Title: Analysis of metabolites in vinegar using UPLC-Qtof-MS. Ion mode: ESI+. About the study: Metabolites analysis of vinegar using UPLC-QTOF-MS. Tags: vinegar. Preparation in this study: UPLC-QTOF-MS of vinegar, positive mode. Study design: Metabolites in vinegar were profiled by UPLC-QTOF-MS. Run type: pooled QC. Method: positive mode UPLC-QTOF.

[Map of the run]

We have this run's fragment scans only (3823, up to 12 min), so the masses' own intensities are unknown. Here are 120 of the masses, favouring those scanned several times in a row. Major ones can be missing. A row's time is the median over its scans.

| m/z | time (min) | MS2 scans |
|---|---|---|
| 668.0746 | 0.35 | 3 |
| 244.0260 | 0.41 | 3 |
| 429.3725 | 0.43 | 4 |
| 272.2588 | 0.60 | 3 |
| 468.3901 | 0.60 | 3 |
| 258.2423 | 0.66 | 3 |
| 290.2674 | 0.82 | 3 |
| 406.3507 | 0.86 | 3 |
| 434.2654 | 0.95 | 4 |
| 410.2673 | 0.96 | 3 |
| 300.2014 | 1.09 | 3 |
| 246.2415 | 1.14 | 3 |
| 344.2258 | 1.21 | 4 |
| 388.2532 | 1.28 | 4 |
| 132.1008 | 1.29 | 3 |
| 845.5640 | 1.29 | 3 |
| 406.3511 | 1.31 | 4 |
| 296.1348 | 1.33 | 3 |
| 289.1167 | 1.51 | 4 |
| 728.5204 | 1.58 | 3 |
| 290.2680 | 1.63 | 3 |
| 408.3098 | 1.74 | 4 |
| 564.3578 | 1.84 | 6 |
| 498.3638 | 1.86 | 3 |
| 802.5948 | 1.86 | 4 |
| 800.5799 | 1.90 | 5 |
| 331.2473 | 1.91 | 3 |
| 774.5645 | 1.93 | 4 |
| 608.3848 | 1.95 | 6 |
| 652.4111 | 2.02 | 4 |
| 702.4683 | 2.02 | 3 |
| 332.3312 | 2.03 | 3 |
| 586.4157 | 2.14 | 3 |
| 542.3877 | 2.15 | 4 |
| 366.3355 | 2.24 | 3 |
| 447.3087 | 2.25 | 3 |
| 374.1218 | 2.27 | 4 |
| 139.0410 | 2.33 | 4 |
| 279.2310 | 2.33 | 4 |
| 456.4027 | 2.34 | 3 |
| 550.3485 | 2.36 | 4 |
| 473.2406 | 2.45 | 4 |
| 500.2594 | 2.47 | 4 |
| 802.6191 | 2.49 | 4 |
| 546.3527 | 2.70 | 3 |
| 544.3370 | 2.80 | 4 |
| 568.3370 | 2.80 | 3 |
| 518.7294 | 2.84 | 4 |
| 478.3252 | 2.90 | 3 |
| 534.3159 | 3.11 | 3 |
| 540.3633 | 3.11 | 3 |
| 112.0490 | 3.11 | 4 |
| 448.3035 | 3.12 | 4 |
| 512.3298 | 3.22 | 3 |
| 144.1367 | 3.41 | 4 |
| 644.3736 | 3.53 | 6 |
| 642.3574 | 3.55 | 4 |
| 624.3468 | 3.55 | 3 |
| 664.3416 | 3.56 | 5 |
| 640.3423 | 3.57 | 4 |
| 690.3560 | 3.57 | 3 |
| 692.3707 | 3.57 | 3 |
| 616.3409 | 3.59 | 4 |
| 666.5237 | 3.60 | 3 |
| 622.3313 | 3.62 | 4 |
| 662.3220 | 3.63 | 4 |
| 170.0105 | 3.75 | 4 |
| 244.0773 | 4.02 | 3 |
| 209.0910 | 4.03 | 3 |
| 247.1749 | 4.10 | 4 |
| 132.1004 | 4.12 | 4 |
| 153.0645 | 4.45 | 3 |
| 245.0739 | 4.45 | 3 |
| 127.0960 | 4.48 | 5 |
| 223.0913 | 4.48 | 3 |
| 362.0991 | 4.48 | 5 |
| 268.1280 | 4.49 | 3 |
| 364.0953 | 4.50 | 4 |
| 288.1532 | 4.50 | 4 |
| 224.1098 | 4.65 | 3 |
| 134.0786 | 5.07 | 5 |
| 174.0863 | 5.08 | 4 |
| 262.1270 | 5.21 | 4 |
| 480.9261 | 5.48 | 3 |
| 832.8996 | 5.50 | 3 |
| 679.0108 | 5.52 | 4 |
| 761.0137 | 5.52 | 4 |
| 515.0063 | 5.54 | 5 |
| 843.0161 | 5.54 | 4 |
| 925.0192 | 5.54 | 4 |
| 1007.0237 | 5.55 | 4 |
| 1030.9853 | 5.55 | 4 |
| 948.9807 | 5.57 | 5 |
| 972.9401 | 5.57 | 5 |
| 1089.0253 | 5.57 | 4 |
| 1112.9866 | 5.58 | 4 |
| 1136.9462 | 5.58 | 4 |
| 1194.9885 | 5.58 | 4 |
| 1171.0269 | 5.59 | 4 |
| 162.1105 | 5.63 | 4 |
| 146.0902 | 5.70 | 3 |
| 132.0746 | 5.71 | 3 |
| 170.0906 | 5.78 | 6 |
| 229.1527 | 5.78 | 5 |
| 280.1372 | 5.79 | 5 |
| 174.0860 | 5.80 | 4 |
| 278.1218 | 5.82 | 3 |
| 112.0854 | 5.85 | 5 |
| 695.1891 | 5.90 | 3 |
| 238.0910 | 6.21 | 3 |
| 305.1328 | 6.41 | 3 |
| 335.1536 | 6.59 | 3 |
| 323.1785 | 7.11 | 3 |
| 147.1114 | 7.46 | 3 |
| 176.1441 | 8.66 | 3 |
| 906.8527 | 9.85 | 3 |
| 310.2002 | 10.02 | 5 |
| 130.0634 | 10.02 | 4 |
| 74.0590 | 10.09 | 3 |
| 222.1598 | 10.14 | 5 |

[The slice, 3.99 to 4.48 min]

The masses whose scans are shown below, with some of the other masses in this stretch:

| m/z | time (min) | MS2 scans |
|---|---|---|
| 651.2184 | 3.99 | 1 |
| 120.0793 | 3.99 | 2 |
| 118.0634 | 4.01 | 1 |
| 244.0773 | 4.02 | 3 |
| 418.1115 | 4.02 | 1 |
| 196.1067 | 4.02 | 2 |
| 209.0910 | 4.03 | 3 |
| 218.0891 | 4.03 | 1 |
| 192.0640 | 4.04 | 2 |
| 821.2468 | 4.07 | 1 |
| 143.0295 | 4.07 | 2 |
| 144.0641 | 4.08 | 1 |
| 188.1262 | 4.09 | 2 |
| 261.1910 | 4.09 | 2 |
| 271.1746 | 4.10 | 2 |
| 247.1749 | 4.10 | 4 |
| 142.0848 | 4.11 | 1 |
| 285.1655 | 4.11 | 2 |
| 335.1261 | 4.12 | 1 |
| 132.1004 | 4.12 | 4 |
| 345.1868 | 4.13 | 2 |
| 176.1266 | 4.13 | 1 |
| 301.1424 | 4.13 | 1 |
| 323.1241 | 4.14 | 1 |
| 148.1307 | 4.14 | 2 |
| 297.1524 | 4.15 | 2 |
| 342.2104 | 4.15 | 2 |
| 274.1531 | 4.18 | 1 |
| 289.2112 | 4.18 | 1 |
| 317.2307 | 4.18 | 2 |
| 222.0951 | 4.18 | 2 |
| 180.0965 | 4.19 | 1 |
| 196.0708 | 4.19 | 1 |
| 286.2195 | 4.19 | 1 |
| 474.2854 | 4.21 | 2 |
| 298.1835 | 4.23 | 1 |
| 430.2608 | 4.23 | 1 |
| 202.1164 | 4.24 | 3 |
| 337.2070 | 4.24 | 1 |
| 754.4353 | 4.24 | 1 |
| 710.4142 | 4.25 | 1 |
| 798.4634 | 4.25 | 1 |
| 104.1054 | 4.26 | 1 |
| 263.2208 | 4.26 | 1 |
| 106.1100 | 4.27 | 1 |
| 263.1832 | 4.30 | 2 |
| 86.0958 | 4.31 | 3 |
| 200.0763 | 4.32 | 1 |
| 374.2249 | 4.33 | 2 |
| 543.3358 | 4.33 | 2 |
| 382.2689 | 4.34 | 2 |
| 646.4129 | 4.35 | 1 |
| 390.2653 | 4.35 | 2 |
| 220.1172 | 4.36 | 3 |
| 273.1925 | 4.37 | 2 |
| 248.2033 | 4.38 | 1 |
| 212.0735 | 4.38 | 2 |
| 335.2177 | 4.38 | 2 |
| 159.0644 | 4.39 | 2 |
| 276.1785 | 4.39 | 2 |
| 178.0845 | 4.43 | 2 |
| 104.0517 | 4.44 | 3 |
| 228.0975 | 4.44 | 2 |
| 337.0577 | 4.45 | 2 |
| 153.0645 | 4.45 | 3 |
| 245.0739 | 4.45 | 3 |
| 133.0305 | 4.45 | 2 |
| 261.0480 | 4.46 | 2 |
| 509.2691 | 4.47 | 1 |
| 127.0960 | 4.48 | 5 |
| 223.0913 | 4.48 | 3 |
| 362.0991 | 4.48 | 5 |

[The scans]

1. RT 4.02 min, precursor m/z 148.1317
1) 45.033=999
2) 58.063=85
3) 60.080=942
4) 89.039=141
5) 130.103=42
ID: Likely formula C7H18NO2 ([M]+, ion C7H18NO2+).
Ranked candidates for C7H18NO2 [M]+:
- 0.14 2-(2-hydroxyethoxy)ethyl-trimethylazanium, C[N+](C)(C)CCOCCO
- 0.10 2-(methoxymethoxy)ethyl-trimethylazanium, COCOCC[N+](C)(C)C
- 0.76 other
Peaks:
- 45.033: C2H5O+
- 58.063: C3H8N+
- 60.080: C3H10N+

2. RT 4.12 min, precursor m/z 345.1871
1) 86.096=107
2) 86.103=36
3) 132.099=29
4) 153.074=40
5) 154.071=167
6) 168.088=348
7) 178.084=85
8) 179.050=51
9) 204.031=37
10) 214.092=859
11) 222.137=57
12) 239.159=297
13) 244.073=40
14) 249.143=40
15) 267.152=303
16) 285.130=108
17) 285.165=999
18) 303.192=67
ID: Neutral losses: C2H4O2 to 285.165. Small ions: 86.096 C5H12N+.

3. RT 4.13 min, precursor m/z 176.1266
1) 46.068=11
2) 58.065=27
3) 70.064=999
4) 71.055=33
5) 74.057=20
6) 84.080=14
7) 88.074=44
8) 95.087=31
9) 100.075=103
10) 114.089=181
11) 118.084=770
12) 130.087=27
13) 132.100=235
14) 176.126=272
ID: The ion is C8H18NO3+.
Ranked candidates for C8H18NO3 [M]+:
- 0.09 2-[4-(2-hydroxyethyl)morpholin-4-ium-4-yl]ethanol, OCC[N+]1(CCO)CCOCC1
- 0.04 C=C[N+](CCO)(CCO)CCO (in silico)
- 0.87 other
Peaks:
- 70.064: C4H8N+
- 88.074: C4H10NO+
- 100.075: C5H10NO+
- 114.089: C6H12NO+
- 118.084: C5H12NO2+
- 132.100: C6H14NO2+
- 176.126: precursor

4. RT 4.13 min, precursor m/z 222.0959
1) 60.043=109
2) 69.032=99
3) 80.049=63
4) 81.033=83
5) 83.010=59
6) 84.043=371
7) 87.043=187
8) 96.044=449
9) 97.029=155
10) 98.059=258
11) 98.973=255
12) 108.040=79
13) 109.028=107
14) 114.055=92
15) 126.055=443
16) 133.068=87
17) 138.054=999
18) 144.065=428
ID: Likely formula C8H15NO6 ([M+H]+, ion C8H16NO6+).
Ranked candidates for C8H15NO6 [M+H]+:
- 0.37 N-acetylglucosamine, CC(=O)NC1C(O)OC(CO)C(O)C1O
- 0.11 N-Acetyl-D-Mannosamine, CC(=O)NC(C=O)C(O)C(O)C(O)CO
- 0.04 CC(=O)NC(C(=O)C(O)CO)C(O)CO
- 0.48 other
Peaks:
- 60.043: C2H6NO+
- 69.032: C4H5O+
- 80.049: C5H6N+
- 81.033: C5H5O+
- 83.010: C4H3O2+
- 84.043: C4H6NO+
- 87.043: C4H7O2+
- 96.044: C5H6NO+
- 97.029: C5H5O2+
- 98.059: C5H8NO+
- 109.028: C6H5O2+
- 114.055: C5H8NO2+
- 126.055: C6H8NO2+
- 138.054: C7H8NO2+
- 144.065: C6H10NO3+

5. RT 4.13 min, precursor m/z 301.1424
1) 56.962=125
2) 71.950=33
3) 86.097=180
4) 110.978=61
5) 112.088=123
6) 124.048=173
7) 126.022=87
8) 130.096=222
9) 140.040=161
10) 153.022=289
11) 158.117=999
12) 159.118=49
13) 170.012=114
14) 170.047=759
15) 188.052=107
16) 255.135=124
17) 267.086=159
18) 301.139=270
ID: Neutral losses: CH2O2 to 255.135. Small ions: 86.097 C5H12N+. Possible markers: 86.097 (leucine or isoleucine immonium).

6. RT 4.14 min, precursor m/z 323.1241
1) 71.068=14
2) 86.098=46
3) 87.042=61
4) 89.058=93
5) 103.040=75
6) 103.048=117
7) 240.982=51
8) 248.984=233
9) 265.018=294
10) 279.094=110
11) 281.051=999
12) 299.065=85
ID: Reads as siloxane background ion.

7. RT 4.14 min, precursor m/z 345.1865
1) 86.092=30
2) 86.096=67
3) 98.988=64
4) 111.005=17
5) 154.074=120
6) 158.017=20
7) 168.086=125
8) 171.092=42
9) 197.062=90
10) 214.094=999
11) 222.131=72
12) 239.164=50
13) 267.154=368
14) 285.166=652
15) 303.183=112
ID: Neutral losses: C2H4O2 to 285.166. Small ions: 86.096 C5H12N+.

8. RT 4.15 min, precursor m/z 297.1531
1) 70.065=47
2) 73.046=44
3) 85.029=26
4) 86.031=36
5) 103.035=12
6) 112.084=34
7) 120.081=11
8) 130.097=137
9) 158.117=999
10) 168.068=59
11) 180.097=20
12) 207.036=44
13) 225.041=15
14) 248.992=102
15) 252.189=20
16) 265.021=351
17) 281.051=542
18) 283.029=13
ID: Reads as siloxane background ion.

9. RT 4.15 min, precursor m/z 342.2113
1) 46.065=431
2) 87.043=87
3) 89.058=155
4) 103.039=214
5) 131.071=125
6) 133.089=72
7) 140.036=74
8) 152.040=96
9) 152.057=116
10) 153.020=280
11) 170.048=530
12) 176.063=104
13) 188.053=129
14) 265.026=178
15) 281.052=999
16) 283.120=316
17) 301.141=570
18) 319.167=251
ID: Small ions: 89.058 C4H9O2+, 87.043 C4H7O2+, 46.065 C2H8N+. Possible markers: 89.058 (polyethylene glycol unit).

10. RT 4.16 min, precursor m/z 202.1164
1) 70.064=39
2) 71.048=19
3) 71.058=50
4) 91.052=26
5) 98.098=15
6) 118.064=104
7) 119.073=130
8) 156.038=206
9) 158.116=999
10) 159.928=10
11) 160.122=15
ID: Ranked ion formulas (unconfirmed): C8H16N3O3+ 0.27.

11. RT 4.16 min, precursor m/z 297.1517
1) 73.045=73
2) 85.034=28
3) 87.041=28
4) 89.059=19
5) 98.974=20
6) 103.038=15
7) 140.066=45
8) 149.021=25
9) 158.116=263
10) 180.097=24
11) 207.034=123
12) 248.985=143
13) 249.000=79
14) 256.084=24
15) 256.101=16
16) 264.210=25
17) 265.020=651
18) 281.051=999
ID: Reads as siloxane background ion.

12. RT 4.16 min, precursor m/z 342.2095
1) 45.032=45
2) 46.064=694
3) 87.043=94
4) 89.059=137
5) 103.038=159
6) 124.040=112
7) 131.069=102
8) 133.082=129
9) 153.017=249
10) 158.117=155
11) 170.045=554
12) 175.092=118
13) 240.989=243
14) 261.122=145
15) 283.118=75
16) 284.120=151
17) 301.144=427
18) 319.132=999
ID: Small ions: 103.038 C4H7O3+, 89.059 C4H9O2+, 87.043 C4H7O2+, 46.064 C2H8N+.

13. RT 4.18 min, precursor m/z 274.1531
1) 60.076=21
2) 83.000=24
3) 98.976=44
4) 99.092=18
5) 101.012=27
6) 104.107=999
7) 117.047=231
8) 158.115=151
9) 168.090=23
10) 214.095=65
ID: Ranked ion formulas (unconfirmed): C15H20N3O2+ 0.60. The first would be C15H19N3O2 as [M+H]+. Under C15H20N3O2+: assigned ions: 214.095 C12H12N3O+, 158.115 C8H16NO2+, 104.107 C5H14NO+.

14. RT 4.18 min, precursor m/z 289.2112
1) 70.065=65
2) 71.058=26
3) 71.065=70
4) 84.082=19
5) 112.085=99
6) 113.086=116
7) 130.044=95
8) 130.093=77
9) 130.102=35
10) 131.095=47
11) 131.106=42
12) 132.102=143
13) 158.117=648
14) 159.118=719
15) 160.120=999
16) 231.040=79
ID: Small ions: 70.065 C4H8N+. Ranked ion formulas (unconfirmed): C14H29N2O4+ 0.24.

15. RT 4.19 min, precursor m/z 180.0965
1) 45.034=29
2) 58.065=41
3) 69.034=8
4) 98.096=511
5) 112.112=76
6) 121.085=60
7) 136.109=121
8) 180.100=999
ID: Small ions: 121.085 C5H13O3+, 45.034 C2H5O+.

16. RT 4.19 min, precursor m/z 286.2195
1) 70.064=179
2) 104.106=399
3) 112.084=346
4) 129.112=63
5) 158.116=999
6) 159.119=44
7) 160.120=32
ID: Small ions: 104.106 C5H14NO+, 70.064 C4H8N+. Possible markers: 104.106 (choline), 70.064 (proline immonium).

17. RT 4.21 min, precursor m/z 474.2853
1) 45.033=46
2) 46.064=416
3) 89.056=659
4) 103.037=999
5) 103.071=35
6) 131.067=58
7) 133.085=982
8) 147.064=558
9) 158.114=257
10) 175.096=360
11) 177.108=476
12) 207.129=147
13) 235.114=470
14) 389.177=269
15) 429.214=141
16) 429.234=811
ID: The ion is C20H44NO11+. This scan alone may not settle the call.
Peaks:
- 45.033: C2H5O+
- 103.037: C4H7O3+
- 133.085: C6H13O3+
- 147.064: C6H11O4+
- 175.096: C8H15O4+
- 235.114: C10H19O6+
- 429.234: C18H37O11+

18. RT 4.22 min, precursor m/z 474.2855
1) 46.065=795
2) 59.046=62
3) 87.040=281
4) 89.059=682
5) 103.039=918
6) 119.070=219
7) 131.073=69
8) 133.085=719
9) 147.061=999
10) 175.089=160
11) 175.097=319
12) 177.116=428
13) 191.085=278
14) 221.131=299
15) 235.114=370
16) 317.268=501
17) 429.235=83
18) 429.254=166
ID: The ion is C20H44NO11+.
Peaks:
- 89.059: C4H9O2+
- 103.039: C4H7O3+
- 119.070: C5H11O3+
- 133.085: C6H13O3+
- 175.097: C8H15O4+
- 191.085: C15H11+
- 221.131: C17H17+
- 235.114: C10H19O6+
- 317.268: C18H37O4+
- 429.235: C18H37O11+

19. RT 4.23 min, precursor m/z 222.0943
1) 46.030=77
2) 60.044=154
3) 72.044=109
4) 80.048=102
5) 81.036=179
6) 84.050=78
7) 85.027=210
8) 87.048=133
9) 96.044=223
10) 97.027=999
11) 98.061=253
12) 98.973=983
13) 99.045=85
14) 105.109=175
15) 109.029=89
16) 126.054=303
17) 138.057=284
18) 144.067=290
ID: Likely formula C8H15NO6 ([M+H]+, ion C8H16NO6+). This scan alone may not settle the call.
Ranked candidates for C8H15NO6 [M+H]+:
- 0.34 N-acetylglucosamine, CC(=O)NC1C(O)OC(CO)C(O)C1O
- 0.10 N-Acetyl-D-Mannosamine, CC(=O)NC(C=O)C(O)C(O)C(O)CO
- 0.03 CC(=O)NC(C(=O)C(O)CO)C(O)CO
- 0.53 other
Peaks:
- 46.030: CH4NO+
- 60.044: C2H6NO+
- 72.044: C3H6NO+
- 80.048: C5H6N+
- 85.027: C4H5O2+
- 96.044: C5H6NO+
- 97.027: C5H5O2+
- 98.061: C5H8NO+
- 99.045: C5H7O2+
- 109.029: C6H5O2+
- 126.054: C6H8NO2+

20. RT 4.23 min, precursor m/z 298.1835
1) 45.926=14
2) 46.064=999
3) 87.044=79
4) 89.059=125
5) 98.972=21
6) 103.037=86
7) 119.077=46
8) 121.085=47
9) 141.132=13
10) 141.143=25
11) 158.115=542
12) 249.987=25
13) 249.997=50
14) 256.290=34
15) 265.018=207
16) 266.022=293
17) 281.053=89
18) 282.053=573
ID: Small ions: 89.059 C4H9O2+, 87.044 C4H7O2+, 46.064 C2H8N+.

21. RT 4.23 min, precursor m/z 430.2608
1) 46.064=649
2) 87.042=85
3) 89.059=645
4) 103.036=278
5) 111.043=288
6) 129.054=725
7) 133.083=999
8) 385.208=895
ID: Small ions: 89.059 C4H9O2+, 87.042 C4H7O2+, 46.064 C2H8N+. Possible markers: 89.059 (polyethylene glycol unit).

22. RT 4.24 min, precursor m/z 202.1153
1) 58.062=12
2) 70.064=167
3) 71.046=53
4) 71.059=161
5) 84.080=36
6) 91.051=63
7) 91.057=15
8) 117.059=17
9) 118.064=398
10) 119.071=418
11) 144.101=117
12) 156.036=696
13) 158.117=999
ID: Small ions: 71.059 C3H7N2+, 70.064 C4H8N+. Possible markers: 70.064 (proline immonium).

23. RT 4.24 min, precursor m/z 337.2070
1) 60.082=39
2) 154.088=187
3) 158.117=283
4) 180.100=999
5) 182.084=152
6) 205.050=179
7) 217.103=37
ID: Tentative composition C16H30N2NaO4+.
Peaks:
- 158.117: C8H16NO2+

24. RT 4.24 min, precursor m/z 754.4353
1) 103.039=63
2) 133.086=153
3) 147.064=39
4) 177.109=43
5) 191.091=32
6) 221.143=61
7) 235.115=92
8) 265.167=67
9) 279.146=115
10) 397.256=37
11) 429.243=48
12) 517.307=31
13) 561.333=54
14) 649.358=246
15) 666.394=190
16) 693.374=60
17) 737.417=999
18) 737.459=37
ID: Ranked ion formulas (unconfirmed): C41H66NNaO8P+ 0.15.

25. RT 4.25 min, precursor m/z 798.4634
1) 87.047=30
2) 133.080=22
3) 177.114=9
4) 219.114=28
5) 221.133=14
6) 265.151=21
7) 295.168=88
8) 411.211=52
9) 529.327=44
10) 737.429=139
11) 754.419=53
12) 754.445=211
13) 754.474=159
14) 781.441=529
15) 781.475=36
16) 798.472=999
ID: Neutral losses: NH3 to 781.441, CO2 to 754.474.

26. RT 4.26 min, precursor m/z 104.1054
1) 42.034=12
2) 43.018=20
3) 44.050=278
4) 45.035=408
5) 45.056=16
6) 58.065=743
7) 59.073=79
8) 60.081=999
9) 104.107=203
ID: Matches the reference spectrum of Choline. Formula C5H14NO, ion [M]+, structure C[N+](C)(C)CCO.
Peaks:
- 42.034: C2H4N+
- 43.018: C2H3O+
- 44.050: C2H6N+
- 45.035: C2H5O+
- 58.065: C3H8N+ dimethyliminium
- 60.081: C3H10N+ protonated trimethylamine
- 104.107: precursor

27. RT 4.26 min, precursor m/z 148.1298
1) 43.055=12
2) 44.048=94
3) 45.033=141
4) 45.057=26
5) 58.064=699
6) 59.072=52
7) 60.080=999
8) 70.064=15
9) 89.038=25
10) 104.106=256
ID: Small ions: 104.106 C5H14NO+, 44.048 C2H6N+. Possible markers: 104.106 (choline).

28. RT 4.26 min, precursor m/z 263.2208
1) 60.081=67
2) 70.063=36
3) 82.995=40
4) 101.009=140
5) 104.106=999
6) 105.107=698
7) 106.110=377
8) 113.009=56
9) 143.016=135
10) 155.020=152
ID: Small ions: 60.081 C3H10N+.

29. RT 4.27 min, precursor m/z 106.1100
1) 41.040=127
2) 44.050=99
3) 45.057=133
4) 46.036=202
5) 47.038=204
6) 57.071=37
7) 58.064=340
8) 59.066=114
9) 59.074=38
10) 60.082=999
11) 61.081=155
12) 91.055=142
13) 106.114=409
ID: Small ions: 60.082 C3H10N+.

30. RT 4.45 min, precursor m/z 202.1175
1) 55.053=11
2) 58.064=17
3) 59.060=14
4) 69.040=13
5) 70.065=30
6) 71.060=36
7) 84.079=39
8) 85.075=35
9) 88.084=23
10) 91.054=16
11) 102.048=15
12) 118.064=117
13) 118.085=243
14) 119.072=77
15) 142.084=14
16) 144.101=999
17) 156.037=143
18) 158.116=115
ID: Tentative composition C8H16N3O3+. The call may need more than this one scan.
Ranked candidates for C8H15N3O3 [M+H]+:
- 0.35 2-Oxo-5-(3,3-dimethylguanidine-1-yl)pentanoic acid, CN(C)C(N)=NCCCC(=O)C(=O)O
- 0.03 5-(3,3'-dimethylguanidino)-2-oxopentanoate, CN=C(NC)NCCCC(=O)C(=O)O
- 0.62 other
Peaks:
- 118.085: C5H12NO2+
- 144.101: C7H14NO2+

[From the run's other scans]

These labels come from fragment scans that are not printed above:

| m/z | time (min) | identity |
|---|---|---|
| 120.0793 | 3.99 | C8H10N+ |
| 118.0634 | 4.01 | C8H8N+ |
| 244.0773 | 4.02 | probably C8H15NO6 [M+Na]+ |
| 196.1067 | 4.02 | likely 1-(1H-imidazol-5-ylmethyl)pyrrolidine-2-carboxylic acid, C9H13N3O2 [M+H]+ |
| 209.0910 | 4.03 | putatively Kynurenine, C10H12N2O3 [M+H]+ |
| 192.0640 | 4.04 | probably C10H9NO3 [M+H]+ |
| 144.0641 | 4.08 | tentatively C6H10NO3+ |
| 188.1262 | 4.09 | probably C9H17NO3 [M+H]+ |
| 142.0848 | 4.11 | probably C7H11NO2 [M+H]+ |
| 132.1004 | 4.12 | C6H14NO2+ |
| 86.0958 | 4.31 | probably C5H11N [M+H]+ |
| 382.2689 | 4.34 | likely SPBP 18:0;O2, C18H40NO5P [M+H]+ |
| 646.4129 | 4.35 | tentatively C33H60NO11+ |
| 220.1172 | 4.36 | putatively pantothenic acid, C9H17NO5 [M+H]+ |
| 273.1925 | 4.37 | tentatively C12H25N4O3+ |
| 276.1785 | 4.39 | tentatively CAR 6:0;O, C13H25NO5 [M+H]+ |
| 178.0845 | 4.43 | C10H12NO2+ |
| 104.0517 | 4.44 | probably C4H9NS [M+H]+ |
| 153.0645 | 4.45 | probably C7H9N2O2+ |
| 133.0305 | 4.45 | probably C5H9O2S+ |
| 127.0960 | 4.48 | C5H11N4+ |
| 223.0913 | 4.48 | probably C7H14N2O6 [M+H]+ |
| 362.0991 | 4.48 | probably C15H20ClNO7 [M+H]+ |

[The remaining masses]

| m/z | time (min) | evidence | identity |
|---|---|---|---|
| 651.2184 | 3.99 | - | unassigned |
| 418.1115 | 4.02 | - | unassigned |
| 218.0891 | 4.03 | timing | probably [M+Na]+ of the molecule that gives 196.1067 (C9H13N3O2) |
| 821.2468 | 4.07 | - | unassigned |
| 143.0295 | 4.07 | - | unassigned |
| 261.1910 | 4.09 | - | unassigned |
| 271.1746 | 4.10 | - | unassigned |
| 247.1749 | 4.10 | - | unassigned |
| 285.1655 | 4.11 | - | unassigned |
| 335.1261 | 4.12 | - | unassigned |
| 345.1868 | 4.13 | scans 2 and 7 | unassigned |
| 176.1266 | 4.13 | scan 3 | C8H18NO3+ |
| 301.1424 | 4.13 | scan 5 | unassigned |
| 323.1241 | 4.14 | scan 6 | probably a siloxane background ion |
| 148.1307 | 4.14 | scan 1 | probably C7H18NO2 [M]+ |
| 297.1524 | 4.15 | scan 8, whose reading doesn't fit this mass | unassigned |
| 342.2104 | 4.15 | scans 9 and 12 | unassigned |
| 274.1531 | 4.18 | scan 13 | unassigned |
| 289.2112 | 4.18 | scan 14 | unassigned |
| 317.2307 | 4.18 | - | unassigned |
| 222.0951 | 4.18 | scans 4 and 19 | probably C8H15NO6 [M+H]+ |
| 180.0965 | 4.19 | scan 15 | unassigned |
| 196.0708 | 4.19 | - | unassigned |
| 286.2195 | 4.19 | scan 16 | unassigned |
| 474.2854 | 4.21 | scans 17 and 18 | probably C20H44NO11+ |
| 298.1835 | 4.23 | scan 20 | unassigned |
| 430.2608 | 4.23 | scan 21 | unassigned |
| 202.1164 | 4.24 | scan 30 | tentatively C8H16N3O3+ |
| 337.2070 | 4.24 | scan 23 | tentatively C16H30N2NaO4+ |
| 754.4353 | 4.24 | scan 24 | unassigned |
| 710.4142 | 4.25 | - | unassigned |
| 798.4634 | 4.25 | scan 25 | unassigned |
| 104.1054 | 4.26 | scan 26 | putatively Choline, C5H14NO [M]+ |
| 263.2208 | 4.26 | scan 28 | unassigned |
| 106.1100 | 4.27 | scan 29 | unassigned |
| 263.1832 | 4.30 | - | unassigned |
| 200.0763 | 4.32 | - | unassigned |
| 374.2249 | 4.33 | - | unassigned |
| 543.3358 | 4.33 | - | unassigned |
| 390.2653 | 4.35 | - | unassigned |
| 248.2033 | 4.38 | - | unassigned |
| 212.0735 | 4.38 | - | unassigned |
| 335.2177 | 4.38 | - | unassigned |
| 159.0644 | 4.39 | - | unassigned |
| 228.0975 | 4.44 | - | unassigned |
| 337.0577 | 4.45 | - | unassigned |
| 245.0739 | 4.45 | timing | probably [M+Na]+ of the molecule that gives 223.0913 (C7H14N2O6) |
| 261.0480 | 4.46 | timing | probably [M+K]+ of the molecule that gives 223.0913 (C7H14N2O6) |
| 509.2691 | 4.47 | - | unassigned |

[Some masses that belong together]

- At 4.02 min, 2 masses probably come from one molecule, likely 1-(1H-imidazol-5-ylmethyl)pyrrolidine-2-carboxylic acid (C9H13N3O2): 196.1067 [M+H]+ and 218.0891 [M+Na]+.
- At 4.48 min, 3 masses probably come from one molecule, C7H14N2O6: 223.0913 [M+H]+, 245.0739 [M+Na]+ and 261.0480 [M+K]+.